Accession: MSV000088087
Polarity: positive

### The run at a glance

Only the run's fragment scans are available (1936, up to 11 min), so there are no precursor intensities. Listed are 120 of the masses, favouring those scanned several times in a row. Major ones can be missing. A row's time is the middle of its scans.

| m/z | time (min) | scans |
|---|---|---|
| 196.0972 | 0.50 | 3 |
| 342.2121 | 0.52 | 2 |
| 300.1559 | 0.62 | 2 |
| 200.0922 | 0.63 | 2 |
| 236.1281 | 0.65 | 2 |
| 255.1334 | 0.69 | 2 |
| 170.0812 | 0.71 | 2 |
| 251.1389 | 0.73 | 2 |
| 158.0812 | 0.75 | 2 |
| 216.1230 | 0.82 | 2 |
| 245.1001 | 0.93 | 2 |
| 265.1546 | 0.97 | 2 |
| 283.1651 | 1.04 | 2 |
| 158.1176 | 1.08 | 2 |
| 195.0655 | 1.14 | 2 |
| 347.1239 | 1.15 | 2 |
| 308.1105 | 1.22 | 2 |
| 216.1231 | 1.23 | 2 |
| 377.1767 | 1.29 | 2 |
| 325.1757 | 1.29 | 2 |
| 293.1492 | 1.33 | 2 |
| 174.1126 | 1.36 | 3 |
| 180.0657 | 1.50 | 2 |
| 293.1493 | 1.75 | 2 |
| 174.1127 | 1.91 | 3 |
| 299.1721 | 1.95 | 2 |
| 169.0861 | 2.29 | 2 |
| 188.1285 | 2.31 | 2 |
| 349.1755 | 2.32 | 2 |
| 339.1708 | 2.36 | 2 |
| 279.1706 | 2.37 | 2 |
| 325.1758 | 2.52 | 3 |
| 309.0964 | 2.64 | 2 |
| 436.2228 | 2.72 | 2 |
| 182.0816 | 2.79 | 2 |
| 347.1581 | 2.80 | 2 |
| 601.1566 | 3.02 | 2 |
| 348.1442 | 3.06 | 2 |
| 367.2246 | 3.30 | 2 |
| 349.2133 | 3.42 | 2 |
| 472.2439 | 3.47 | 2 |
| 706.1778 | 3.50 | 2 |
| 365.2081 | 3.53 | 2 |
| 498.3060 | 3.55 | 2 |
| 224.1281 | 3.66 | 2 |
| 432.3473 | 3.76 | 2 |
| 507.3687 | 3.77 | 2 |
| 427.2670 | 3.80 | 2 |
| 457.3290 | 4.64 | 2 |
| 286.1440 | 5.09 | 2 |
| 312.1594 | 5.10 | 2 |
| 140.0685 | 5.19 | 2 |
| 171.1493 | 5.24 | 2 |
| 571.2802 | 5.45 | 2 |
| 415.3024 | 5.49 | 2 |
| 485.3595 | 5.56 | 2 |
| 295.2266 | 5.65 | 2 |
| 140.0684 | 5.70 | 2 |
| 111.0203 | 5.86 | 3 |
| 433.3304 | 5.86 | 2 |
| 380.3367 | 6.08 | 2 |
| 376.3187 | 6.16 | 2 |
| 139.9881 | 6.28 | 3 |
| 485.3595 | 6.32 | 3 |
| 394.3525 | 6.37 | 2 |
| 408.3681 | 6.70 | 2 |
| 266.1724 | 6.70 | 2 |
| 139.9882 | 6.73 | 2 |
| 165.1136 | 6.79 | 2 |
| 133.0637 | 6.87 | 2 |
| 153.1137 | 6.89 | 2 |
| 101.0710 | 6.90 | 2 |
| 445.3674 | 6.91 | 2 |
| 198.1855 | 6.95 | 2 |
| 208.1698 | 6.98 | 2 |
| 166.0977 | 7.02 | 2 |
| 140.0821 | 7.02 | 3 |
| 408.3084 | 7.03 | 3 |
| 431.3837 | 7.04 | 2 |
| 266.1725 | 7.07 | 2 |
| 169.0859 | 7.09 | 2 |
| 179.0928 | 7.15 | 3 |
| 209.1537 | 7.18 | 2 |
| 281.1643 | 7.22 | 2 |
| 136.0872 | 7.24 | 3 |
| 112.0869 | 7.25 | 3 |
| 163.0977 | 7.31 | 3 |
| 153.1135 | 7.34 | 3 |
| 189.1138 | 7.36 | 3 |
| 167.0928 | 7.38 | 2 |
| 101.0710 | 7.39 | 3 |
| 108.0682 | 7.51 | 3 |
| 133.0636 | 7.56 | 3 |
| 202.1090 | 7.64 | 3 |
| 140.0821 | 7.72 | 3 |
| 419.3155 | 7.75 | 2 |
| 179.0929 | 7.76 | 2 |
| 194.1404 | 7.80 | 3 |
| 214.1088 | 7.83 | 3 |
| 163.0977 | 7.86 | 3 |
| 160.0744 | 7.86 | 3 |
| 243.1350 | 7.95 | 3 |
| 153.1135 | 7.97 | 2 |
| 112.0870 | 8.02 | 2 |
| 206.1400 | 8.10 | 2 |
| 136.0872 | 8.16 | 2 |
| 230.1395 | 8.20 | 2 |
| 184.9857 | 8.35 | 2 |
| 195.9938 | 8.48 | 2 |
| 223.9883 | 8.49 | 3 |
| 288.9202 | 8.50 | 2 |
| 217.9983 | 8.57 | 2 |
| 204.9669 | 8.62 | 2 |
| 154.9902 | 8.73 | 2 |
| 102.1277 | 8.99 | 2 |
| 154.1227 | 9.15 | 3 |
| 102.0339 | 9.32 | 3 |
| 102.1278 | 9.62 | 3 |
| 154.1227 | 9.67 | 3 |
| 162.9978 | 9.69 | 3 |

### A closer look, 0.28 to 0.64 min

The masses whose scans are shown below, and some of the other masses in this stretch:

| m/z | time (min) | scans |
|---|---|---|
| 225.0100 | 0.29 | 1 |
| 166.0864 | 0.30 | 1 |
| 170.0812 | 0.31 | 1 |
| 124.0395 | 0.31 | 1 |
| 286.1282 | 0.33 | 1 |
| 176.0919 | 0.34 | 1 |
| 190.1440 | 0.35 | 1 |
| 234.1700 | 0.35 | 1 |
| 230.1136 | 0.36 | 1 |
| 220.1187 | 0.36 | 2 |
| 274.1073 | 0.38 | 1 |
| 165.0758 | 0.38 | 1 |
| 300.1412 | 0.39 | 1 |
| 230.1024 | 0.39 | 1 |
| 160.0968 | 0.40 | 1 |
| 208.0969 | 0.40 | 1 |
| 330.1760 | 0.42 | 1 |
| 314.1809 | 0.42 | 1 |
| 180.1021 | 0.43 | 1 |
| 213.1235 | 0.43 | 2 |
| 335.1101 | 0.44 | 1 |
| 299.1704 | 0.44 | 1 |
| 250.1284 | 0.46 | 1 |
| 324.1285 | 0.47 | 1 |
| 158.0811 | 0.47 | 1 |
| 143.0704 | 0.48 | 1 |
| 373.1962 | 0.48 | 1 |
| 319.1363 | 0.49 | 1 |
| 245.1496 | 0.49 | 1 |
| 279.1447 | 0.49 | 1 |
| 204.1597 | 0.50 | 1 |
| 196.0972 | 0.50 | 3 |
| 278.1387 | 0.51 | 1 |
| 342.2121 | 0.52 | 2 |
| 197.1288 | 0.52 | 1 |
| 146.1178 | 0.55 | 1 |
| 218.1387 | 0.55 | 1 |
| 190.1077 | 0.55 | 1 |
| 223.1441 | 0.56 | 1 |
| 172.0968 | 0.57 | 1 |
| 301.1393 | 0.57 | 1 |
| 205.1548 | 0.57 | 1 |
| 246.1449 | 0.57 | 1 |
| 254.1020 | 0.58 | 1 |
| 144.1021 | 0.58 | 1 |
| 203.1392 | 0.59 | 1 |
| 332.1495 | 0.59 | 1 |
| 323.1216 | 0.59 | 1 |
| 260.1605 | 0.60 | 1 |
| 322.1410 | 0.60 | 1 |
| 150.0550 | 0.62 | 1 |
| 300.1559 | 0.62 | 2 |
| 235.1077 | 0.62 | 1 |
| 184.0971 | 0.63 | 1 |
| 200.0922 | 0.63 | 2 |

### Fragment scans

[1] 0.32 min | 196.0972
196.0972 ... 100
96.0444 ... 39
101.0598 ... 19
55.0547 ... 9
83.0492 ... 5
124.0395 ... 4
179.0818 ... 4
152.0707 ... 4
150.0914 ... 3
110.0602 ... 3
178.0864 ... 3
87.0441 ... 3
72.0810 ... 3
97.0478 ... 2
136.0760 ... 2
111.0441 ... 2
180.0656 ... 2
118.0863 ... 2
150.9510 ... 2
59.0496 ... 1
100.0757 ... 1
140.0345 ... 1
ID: Ion formula C10H14NO3+; adduct and structure open.
Peaks: m/z 55.0547 C4H7+ | m/z 72.0810 C4H10N+ | m/z 83.0492 C5H7O+ | m/z 87.0441 C4H7O2+ | m/z 96.0444 C5H6NO+ | m/z 101.0598 C5H9O2+ | m/z 110.0602 C6H8NO+ | m/z 111.0441 C6H7O2+ | m/z 124.0395 C6H6NO2+ | m/z 136.0760 C8H10NO+ | m/z 150.0914 C9H12NO+ | m/z 152.0707 C8H10NO2+ | m/z 178.0864 C10H12NO2+ | m/z 180.0656 C9H10NO3+ | m/z 196.0972 precursor

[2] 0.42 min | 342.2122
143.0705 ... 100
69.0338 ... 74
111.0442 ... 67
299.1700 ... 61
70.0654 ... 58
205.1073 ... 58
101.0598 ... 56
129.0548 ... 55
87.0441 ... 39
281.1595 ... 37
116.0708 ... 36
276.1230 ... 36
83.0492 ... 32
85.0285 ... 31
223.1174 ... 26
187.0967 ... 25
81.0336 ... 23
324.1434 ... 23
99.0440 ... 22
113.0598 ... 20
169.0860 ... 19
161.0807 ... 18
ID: Best ion formula, uncertain: C14H32NO8+. A better scan would help confirm this.
Peaks: m/z 69.0338 C4H5O+ | m/z 81.0336 C5H5O+ | m/z 83.0492 C5H7O+ | m/z 85.0285 C4H5O2+ | m/z 87.0441 C4H7O2+ | m/z 99.0440 C5H7O2+ | m/z 101.0598 C5H9O2+ | m/z 111.0442 C6H7O2+ | m/z 113.0598 C6H9O2+ | m/z 129.0548 C6H9O3+ | m/z 143.0705 C7H11O3+ | m/z 161.0807 C7H13O4+ | m/z 169.0860 C9H13O3+ | m/z 187.0967 C9H15O4+ | m/z 223.1174 C9H19O6+ | m/z 281.1595 C12H25O7+ | m/z 299.1700 C12H27O8+

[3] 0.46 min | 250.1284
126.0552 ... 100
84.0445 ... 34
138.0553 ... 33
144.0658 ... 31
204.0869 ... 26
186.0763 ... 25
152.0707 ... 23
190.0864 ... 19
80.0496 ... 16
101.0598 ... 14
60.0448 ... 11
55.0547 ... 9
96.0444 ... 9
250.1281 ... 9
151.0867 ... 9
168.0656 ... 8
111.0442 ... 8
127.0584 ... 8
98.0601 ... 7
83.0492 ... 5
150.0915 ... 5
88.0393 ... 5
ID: [M+H]+ of C10H19NO6; best candidate, uncertain: CCOC1OC(CO)C(O)C(O)C1NC(C)=O. Likely class: Organooxygen compounds.
Structure candidates for C10H19NO6 [M+H]+, most likely first: CCOC1OC(CO)C(O)C(O)C1NC(C)=O (67%) | none of these (33%)
Peaks: m/z 55.0547 C4H7+ | m/z 60.0448 C2H6NO+ | m/z 80.0496 C5H6N+ | m/z 83.0492 C5H7O+ | m/z 84.0445 C4H6NO+ | m/z 88.0393 C3H6NO2+ | m/z 96.0444 C5H6NO+ | m/z 98.0601 C5H8NO+ | m/z 101.0598 C5H9O2+ | m/z 111.0442 C6H7O2+ | m/z 126.0552 C6H8NO2+ | m/z 138.0553 C7H8NO2+ | m/z 144.0658 C6H10NO3+ | m/z 150.0915 C9H12NO+ | m/z 152.0707 C8H10NO2+ | m/z 168.0656 C8H10NO3+ | m/z 186.0763 C8H12NO4+ | m/z 204.0869 C8H14NO5+ | m/z 250.1281 precursor

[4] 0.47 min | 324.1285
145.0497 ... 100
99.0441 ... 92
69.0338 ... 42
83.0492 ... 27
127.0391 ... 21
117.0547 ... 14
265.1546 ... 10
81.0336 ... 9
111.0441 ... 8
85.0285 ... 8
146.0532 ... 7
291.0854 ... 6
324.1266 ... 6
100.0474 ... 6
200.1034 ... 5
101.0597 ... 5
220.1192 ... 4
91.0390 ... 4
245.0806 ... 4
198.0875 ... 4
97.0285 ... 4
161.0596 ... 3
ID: Likely formula C12H18O9 ([M+NH4]+, ion C12H22NO9+).
Peaks: m/z 69.0338 C4H5O+ | m/z 81.0336 C5H5O+ | m/z 83.0492 C5H7O+ | m/z 85.0285 C4H5O2+ | m/z 91.0390 C3H7O3+ | m/z 99.0441 C5H7O2+ | m/z 101.0597 C5H9O2+ | m/z 111.0441 C6H7O2+ | m/z 117.0547 C5H9O3+ | m/z 127.0391 C6H7O3+ | m/z 145.0497 C6H9O4+ | m/z 324.1266 precursor

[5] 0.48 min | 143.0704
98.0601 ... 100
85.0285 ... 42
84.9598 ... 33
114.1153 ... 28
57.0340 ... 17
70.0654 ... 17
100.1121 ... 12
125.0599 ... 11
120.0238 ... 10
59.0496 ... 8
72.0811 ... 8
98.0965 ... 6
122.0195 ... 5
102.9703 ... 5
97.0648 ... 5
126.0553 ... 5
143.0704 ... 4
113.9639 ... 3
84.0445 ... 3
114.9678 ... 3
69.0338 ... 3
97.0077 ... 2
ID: Losses from the precursor: H2O to 125.0599. Small ions: 125.0599 C7H9O2+, 98.0601 C5H8NO+, 85.0285 C4H5O2+, 70.0654 C4H8N+, 59.0496 C3H7O+, 57.0340 C3H5O+. No confident formula. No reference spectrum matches.

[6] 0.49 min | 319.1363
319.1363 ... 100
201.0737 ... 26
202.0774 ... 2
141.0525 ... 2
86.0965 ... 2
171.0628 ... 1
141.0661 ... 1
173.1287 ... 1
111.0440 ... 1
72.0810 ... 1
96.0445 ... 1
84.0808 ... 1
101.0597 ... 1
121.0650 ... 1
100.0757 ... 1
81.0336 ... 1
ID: Likely formula C12H24O8 ([M+Na]+, ion C12H24NaO8+).
Peaks: m/z 141.0525 C5H10NaO3+ | m/z 171.0628 C6H12NaO4+ | m/z 201.0737 C7H14NaO5+ | m/z 319.1363 precursor

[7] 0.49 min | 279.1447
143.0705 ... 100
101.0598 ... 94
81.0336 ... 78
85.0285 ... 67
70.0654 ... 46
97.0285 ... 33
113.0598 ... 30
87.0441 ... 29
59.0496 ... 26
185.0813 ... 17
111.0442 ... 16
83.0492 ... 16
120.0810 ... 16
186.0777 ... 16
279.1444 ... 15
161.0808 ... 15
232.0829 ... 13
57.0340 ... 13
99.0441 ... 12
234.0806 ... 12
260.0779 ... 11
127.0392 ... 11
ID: Small ions: 143.0705 C7H11O3+, 120.0810 C8H10N+, 113.0598 C6H9O2+, 101.0598 C5H9O2+, 99.0441 C5H7O2+, 87.0441 C4H7O2+, 85.0285 C4H5O2+, 83.0492 C5H7O+, 70.0654 C4H8N+, 59.0496 C3H7O+, 57.0340 C3H5O+. Ranked ion formulas (unconfirmed): C13H19N4O3+, score 0.09. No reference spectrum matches.

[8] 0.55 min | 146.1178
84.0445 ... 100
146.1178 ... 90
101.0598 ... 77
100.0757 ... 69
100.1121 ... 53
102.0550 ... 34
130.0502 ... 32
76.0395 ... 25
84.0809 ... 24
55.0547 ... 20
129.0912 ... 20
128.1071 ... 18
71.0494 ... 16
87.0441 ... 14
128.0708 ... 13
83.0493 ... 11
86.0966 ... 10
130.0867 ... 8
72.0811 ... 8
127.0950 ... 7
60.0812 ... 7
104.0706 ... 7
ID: Ion formula C7H16NO2+; adduct and structure open.
Peaks: m/z 55.0547 C4H7+ | m/z 60.0812 C3H10N+ | m/z 71.0494 C4H7O+ | m/z 72.0811 C4H10N+ | m/z 76.0395 C2H6NO2+ | m/z 83.0493 C5H7O+ | m/z 84.0445 C4H6NO+ | m/z 84.0809 C5H10N+ | m/z 86.0966 C5H12N+ | m/z 87.0441 C4H7O2+ | m/z 100.0757 C5H10NO+ | m/z 100.1121 C6H14N+ | m/z 101.0598 C5H9O2+ | m/z 102.0550 C4H8NO2+ | m/z 104.0706 C4H10NO2+ | m/z 128.1071 C7H14NO+ | m/z 129.0912 C7H13O2+ | m/z 130.0867 C6H12NO2+ | m/z 146.1178 precursor

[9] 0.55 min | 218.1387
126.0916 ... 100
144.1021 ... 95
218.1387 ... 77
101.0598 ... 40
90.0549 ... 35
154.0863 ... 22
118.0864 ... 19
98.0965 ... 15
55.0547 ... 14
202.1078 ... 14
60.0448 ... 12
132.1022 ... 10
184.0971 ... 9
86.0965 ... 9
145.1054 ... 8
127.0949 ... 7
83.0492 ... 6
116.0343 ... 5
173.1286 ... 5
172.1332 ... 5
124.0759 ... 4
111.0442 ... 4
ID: Ion formula C10H20NO4+; adduct and structure open. Likely class: Carboxylic acids and derivatives.
Peaks: m/z 55.0547 C4H7+ | m/z 60.0448 C2H6NO+ | m/z 83.0492 C5H7O+ | m/z 86.0965 C5H12N+ | m/z 90.0549 C3H8NO2+ | m/z 98.0965 C6H12N+ | m/z 101.0598 C5H9O2+ | m/z 111.0442 C6H7O2+ | m/z 116.0343 C4H6NO3+ | m/z 118.0864 C5H12NO2+ | m/z 124.0759 C7H10NO+ | m/z 126.0916 C7H12NO+ | m/z 132.1022 C6H14NO2+ | m/z 144.1021 C7H14NO2+ | m/z 154.0863 C8H12NO2+ | m/z 172.1332 C9H18NO2+ | m/z 184.0971 C9H14NO3+ | m/z 202.1078 C9H16NO4+ | m/z 218.1387 precursor

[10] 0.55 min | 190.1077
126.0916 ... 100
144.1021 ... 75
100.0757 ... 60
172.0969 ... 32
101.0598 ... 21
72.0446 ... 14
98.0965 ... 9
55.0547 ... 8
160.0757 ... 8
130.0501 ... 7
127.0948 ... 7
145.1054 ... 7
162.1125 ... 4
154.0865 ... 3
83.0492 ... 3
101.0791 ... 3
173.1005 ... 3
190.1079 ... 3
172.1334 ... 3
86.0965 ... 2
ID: Ion formula C8H16NO4+; adduct and structure open. Likely class: Carboxylic acids and derivatives.
Peaks: m/z 55.0547 C4H7+ | m/z 72.0446 C3H6NO+ | m/z 98.0965 C6H12N+ | m/z 100.0757 C5H10NO+ | m/z 101.0598 C5H9O2+ | m/z 126.0916 C7H12NO+ | m/z 130.0501 C5H8NO3+ | m/z 144.1021 C7H14NO2+ | m/z 172.0969 C8H14NO3+ | m/z 190.1079 precursor

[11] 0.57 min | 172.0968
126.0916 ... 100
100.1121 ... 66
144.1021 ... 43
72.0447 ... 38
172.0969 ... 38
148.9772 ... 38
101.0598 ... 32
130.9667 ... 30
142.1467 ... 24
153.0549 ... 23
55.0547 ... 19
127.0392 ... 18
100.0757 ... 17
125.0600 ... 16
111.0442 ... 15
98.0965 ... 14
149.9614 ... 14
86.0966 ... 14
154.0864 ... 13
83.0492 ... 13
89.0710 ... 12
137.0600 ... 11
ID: Ion formula C8H14NO3+; adduct and structure open.
Peaks: m/z 55.0547 C4H7+ | m/z 72.0447 C3H6NO+ | m/z 83.0492 C5H7O+ | m/z 86.0966 C5H12N+ | m/z 98.0965 C6H12N+ | m/z 100.0757 C5H10NO+ | m/z 100.1121 C6H14N+ | m/z 101.0598 C5H9O2+ | m/z 111.0442 C6H7O2+ | m/z 125.0600 C7H9O2+ | m/z 126.0916 C7H12NO+ | m/z 127.0392 C6H7O3+ | m/z 137.0600 C8H9O2+ | m/z 144.1021 C7H14NO2+ | m/z 154.0864 C8H12NO2+ | m/z 172.0969 precursor

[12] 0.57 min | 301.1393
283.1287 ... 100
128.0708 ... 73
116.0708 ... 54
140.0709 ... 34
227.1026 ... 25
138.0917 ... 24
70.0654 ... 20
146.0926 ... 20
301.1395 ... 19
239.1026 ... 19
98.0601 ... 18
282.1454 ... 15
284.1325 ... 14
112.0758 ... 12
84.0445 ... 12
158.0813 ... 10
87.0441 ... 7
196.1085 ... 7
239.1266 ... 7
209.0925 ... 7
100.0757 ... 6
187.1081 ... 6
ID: Likely formula C13H20N2O6 ([M+H]+, ion C13H21N2O6+).
Peaks: m/z 70.0654 C4H8N+ | m/z 84.0445 C4H6NO+ | m/z 87.0441 C4H7O2+ | m/z 98.0601 C5H8NO+ | m/z 100.0757 C5H10NO+ | m/z 112.0758 C6H10NO+ | m/z 116.0708 C5H10NO2+ | m/z 128.0708 C6H10NO2+ | m/z 138.0917 C8H12NO+ | m/z 140.0709 C7H10NO2+ | m/z 158.0813 C7H12NO3+ | m/z 187.1081 C8H15N2O3+ | m/z 209.0925 C10H13N2O3+ | m/z 227.1026 C10H15N2O4+ | m/z 239.1026 C11H15N2O4+ | m/z 283.1287 C13H19N2O5+ | m/z 301.1395 precursor

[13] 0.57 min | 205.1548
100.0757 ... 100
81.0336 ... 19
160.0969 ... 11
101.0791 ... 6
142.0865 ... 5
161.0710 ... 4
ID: Ion formula C9H21N2O3+; adduct and structure open.
Peaks: m/z 81.0336 C5H5O+ | m/z 100.0757 C5H10NO+ | m/z 142.0865 C7H12NO2+ | m/z 160.0969 C7H14NO3+

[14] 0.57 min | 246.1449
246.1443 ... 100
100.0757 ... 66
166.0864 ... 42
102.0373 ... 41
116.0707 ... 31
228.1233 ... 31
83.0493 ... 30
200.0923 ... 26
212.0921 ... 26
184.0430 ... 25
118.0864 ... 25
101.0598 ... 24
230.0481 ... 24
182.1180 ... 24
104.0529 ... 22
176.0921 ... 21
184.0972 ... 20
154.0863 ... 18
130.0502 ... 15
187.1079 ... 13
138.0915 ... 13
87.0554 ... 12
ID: Best ion formula, uncertain: C10H20N3O4+.
Peaks: m/z 83.0493 C5H7O+ | m/z 87.0554 C3H7N2O+ | m/z 100.0757 C5H10NO+ | m/z 101.0598 C5H9O2+ | m/z 116.0707 C5H10NO2+ | m/z 118.0864 C5H12NO2+ | m/z 130.0502 C5H8NO3+ | m/z 138.0915 C8H12NO+ | m/z 154.0863 C8H12NO2+ | m/z 166.0864 C9H12NO2+ | m/z 176.0921 C7H14NO4+ | m/z 184.0972 C9H14NO3+ | m/z 187.1079 C8H15N2O3+ | m/z 200.0923 C9H14NO4+ | m/z 246.1443 precursor

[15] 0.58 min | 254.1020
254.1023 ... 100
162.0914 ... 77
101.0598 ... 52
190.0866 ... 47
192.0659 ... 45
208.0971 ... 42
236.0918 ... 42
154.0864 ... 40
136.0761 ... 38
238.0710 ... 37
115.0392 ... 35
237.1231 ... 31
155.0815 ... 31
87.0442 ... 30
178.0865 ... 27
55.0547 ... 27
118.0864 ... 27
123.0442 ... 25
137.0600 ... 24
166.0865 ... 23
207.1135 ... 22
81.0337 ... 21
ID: Likely formula C12H15NO5 ([M+H]+, ion C12H16NO5+).
Peaks: m/z 55.0547 C4H7+ | m/z 81.0337 C5H5O+ | m/z 87.0442 C4H7O2+ | m/z 101.0598 C5H9O2+ | m/z 115.0392 C5H7O3+ | m/z 118.0864 C5H12NO2+ | m/z 123.0442 C7H7O2+ | m/z 136.0761 C8H10NO+ | m/z 137.0600 C8H9O2+ | m/z 154.0864 C8H12NO2+ | m/z 162.0914 C10H12NO+ | m/z 166.0865 C9H12NO2+ | m/z 178.0865 C10H12NO2+ | m/z 190.0866 C11H12NO2+ | m/z 192.0659 C10H10NO3+ | m/z 208.0971 C11H14NO3+ | m/z 236.0918 C12H14NO4+ | m/z 238.0710 C11H12NO5+ | m/z 254.1023 precursor

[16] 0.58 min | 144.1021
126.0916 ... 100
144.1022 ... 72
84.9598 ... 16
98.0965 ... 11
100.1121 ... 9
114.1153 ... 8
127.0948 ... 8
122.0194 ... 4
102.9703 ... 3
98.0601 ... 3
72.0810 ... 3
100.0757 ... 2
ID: Ion formula C7H14NO2+; adduct and structure open.
Peaks: m/z 98.0965 C6H12N+ | m/z 100.1121 C6H14N+ | m/z 126.0916 C7H12NO+ | m/z 144.1022 precursor

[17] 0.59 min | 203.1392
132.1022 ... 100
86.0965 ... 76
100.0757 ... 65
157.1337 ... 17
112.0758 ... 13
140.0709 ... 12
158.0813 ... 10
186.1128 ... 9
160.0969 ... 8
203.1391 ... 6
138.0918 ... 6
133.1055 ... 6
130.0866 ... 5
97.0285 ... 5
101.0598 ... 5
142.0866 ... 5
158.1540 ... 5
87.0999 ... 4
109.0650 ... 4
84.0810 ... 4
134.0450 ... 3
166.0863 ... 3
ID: Likely formula C9H18N2O3 ([M+H]+, ion C9H19N2O3+). Likely class: Carboxylic acids and derivatives.
Structure candidates for C9H18N2O3 [M+H]+, most likely first: Ala-Leu, CC(C)CC(NC(=O)C(C)N)C(=O)O (11%) | Ala-Ile, CCC(C)C(NC(=O)C(C)N)C(=O)O (8%) | none of these (81%)
Peaks: m/z 86.0965 C5H12N+ | m/z 97.0285 C5H5O2+ | m/z 100.0757 C5H10NO+ | m/z 101.0598 C5H9O2+ | m/z 112.0758 C6H10NO+ | m/z 130.0866 C6H12NO2+ | m/z 132.1022 C6H14NO2+ | m/z 138.0918 C8H12NO+ | m/z 140.0709 C7H10NO2+ | m/z 142.0866 C7H12NO2+ | m/z 157.1337 C8H17N2O+ | m/z 158.0813 C7H12NO3+ | m/z 160.0969 C7H14NO3+ | m/z 186.1128 C9H16NO3+ | m/z 203.1391 precursor

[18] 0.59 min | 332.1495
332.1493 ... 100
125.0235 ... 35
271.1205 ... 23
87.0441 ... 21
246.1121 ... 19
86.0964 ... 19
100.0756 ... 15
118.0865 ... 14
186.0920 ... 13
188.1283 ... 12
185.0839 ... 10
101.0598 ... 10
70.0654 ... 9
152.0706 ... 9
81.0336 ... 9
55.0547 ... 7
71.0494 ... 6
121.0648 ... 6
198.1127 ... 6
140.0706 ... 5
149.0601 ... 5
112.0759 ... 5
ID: Best ion formula, uncertain: C18H22NO5+.
Peaks: m/z 55.0547 C4H7+ | m/z 70.0654 C4H8N+ | m/z 71.0494 C4H7O+ | m/z 81.0336 C5H5O+ | m/z 86.0964 C5H12N+ | m/z 87.0441 C4H7O2+ | m/z 100.0756 C5H10NO+ | m/z 101.0598 C5H9O2+ | m/z 112.0759 C6H10NO+ | m/z 118.0865 C5H12NO2+ | m/z 121.0648 C8H9O+ | m/z 125.0235 C6H5O3+ | m/z 140.0706 C7H10NO2+ | m/z 149.0601 C9H9O2+ | m/z 152.0706 C8H10NO2+ | m/z 185.0839 C12H11NO+• | m/z 186.0920 C12H12NO+ | m/z 198.1127 C10H16NO3+ | m/z 246.1121 C14H16NO3+ | m/z 271.1205 C16H17NO3+• | m/z 332.1493 precursor

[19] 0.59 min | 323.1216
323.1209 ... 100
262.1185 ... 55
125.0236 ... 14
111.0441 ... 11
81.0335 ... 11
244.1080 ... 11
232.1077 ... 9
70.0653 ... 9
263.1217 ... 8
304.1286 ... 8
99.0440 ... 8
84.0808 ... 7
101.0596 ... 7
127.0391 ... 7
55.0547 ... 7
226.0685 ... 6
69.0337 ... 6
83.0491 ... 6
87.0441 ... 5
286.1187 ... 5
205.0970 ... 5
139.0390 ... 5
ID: Elutes with scan 12, and together they fit one molecule, C13H20N2O6, as [M+H]+ there and [M+Na]+ here. Going by this scan only: Small ions: 139.0390 C7H7O3+, 127.0391 C6H7O3+, 125.0236 C6H5O3+, 111.0441 C6H7O2+, 101.0596 C5H9O2+, 99.0440 C5H7O2+, 87.0441 C4H7O2+, 84.0808 C5H10N+, 83.0491 C5H7O+, 81.0335 C5H5O+, 70.0653 C4H8N+, 69.0337 C4H5O+, 55.0547 C4H7+. No confident formula. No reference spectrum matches.

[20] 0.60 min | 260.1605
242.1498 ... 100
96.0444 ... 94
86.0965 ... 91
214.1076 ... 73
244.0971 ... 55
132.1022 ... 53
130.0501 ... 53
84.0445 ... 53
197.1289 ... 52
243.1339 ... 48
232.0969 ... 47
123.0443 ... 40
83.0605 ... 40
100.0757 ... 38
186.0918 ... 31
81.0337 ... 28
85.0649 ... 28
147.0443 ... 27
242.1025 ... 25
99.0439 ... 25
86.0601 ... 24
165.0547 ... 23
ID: Likely formula C11H21N3O4 ([M+H]+, ion C11H22N3O4+). Likely class: Carboxylic acids and derivatives.
Peaks: m/z 81.0337 C5H5O+ | m/z 83.0605 C4H7N2+ | m/z 84.0445 C4H6NO+ | m/z 85.0649 C5H9O+ | m/z 86.0601 C4H8NO+ | m/z 86.0965 C5H12N+ | m/z 96.0444 C5H6NO+ | m/z 99.0439 C5H7O2+ | m/z 100.0757 C5H10NO+ | m/z 123.0443 C7H7O2+ | m/z 130.0501 C5H8NO3+ | m/z 132.1022 C6H14NO2+ | m/z 197.1289 C10H17N2O2+ | m/z 214.1076 C10H16NO4+ | m/z 242.1498 C11H20N3O3+ | m/z 243.1339 C11H19N2O4+

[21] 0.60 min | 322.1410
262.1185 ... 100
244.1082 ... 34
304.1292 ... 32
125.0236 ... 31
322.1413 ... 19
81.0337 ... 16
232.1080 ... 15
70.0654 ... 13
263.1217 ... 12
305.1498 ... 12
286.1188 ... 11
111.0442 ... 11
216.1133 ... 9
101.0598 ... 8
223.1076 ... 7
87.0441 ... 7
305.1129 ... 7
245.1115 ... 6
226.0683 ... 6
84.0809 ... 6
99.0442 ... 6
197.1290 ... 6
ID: Likely formula C15H19N3O5 ([M+H]+, ion C15H20N3O5+).
Peaks: m/z 70.0654 C4H8N+ | m/z 81.0337 C5H5O+ | m/z 84.0809 C5H10N+ | m/z 87.0441 C4H7O2+ | m/z 99.0442 C5H7O2+ | m/z 101.0598 C5H9O2+ | m/z 111.0442 C6H7O2+ | m/z 125.0236 C6H5O3+ | m/z 197.1290 C10H17N2O2+ | m/z 216.1133 C12H14N3O+ | m/z 223.1076 C11H15N2O3+ | m/z 232.1080 C12H14N3O2+ | m/z 244.1082 C13H14N3O2+ | m/z 262.1185 C13H16N3O3+ | m/z 286.1188 C15H16N3O3+ | m/z 304.1292 C15H18N3O4+ | m/z 305.1129 C15H17N2O5+ | m/z 322.1413 precursor

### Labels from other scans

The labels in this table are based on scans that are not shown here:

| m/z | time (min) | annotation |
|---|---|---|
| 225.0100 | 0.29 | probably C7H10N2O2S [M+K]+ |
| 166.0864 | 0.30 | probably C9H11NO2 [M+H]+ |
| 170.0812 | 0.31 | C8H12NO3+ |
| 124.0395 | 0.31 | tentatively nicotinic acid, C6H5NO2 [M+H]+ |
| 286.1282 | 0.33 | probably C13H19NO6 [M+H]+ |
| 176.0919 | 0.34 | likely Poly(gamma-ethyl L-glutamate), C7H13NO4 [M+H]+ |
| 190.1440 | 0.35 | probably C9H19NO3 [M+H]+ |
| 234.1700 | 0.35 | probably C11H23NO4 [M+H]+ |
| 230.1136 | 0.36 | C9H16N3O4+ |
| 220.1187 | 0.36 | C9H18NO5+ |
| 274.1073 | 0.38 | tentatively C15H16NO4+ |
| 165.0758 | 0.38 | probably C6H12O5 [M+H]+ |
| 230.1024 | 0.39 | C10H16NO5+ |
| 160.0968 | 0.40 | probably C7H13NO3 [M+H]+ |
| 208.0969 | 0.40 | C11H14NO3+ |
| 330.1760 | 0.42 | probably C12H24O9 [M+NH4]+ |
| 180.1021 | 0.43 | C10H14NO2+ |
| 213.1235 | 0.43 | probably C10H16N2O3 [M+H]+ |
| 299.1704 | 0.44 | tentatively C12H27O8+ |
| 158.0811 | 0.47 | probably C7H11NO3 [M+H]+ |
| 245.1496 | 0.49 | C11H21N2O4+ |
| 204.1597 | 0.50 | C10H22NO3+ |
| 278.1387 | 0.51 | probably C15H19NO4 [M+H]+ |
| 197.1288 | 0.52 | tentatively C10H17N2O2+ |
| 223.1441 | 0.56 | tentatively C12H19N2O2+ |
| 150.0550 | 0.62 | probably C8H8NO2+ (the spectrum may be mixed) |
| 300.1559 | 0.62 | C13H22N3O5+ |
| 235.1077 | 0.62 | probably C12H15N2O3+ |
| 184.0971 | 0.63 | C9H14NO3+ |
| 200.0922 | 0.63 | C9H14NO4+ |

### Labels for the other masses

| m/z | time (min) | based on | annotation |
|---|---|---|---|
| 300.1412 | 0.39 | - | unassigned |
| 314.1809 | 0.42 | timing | probably [M+NH4]+ of the molecule that gives 319.1363 (C12H24O8) |
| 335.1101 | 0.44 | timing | probably [M+K]+ of the molecule that gives 319.1363 (C12H24O8) |
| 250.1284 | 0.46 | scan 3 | tentatively CCOC1OC(CO)C(O)C(O)C1NC(C)=O, C10H19NO6 [M+H]+ |
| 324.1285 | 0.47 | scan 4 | probably C12H18O9 [M+NH4]+ |
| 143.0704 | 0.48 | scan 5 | unassigned |
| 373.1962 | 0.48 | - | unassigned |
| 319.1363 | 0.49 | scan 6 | probably C12H24O8 [M+Na]+ |
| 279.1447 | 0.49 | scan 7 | unassigned |
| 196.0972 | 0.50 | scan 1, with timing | probably [M+H-NH3]+ of the molecule that gives 213.1235 (C10H16N2O3) |
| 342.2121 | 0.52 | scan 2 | tentatively C14H32NO8+ |
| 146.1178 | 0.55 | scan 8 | C7H16NO2+ |
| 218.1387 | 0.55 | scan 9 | C10H20NO4+ |
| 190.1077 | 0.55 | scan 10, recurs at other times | C8H16NO4+ (perhaps background, or a peak's tail) |
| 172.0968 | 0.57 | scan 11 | C8H14NO3+ |
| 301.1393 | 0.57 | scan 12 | probably C13H20N2O6 [M+H]+ |
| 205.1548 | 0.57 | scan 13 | C9H21N2O3+ |
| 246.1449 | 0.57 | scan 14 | tentatively C10H20N3O4+ |
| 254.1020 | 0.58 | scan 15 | probably C12H15NO5 [M+H]+ |
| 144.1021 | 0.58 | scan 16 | C7H14NO2+ |
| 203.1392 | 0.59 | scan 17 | probably C9H18N2O3 [M+H]+ |
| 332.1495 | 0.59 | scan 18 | tentatively C18H22NO5+ |
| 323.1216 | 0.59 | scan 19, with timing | probably [M+Na]+ of the molecule that gives 301.1393 (C13H20N2O6) |
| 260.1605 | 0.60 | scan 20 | probably C11H21N3O4 [M+H]+ |
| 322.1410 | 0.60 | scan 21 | probably C15H19N3O5 [M+H]+ |

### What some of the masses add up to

- At 0.43 min, 2 masses probably come from one molecule, C10H16N2O3: 213.1235 [M+H]+ and 196.0972 [M+H-NH3]+.
- At 0.49 min, 3 masses probably come from one molecule, C12H24O8: 319.1363 [M+Na]+, 314.1809 [M+NH4]+ and 335.1101 [M+K]+.
- At 0.57 min, 2 masses probably come from one molecule, C13H20N2O6: 301.1393 [M+H]+ and 323.1216 [M+Na]+.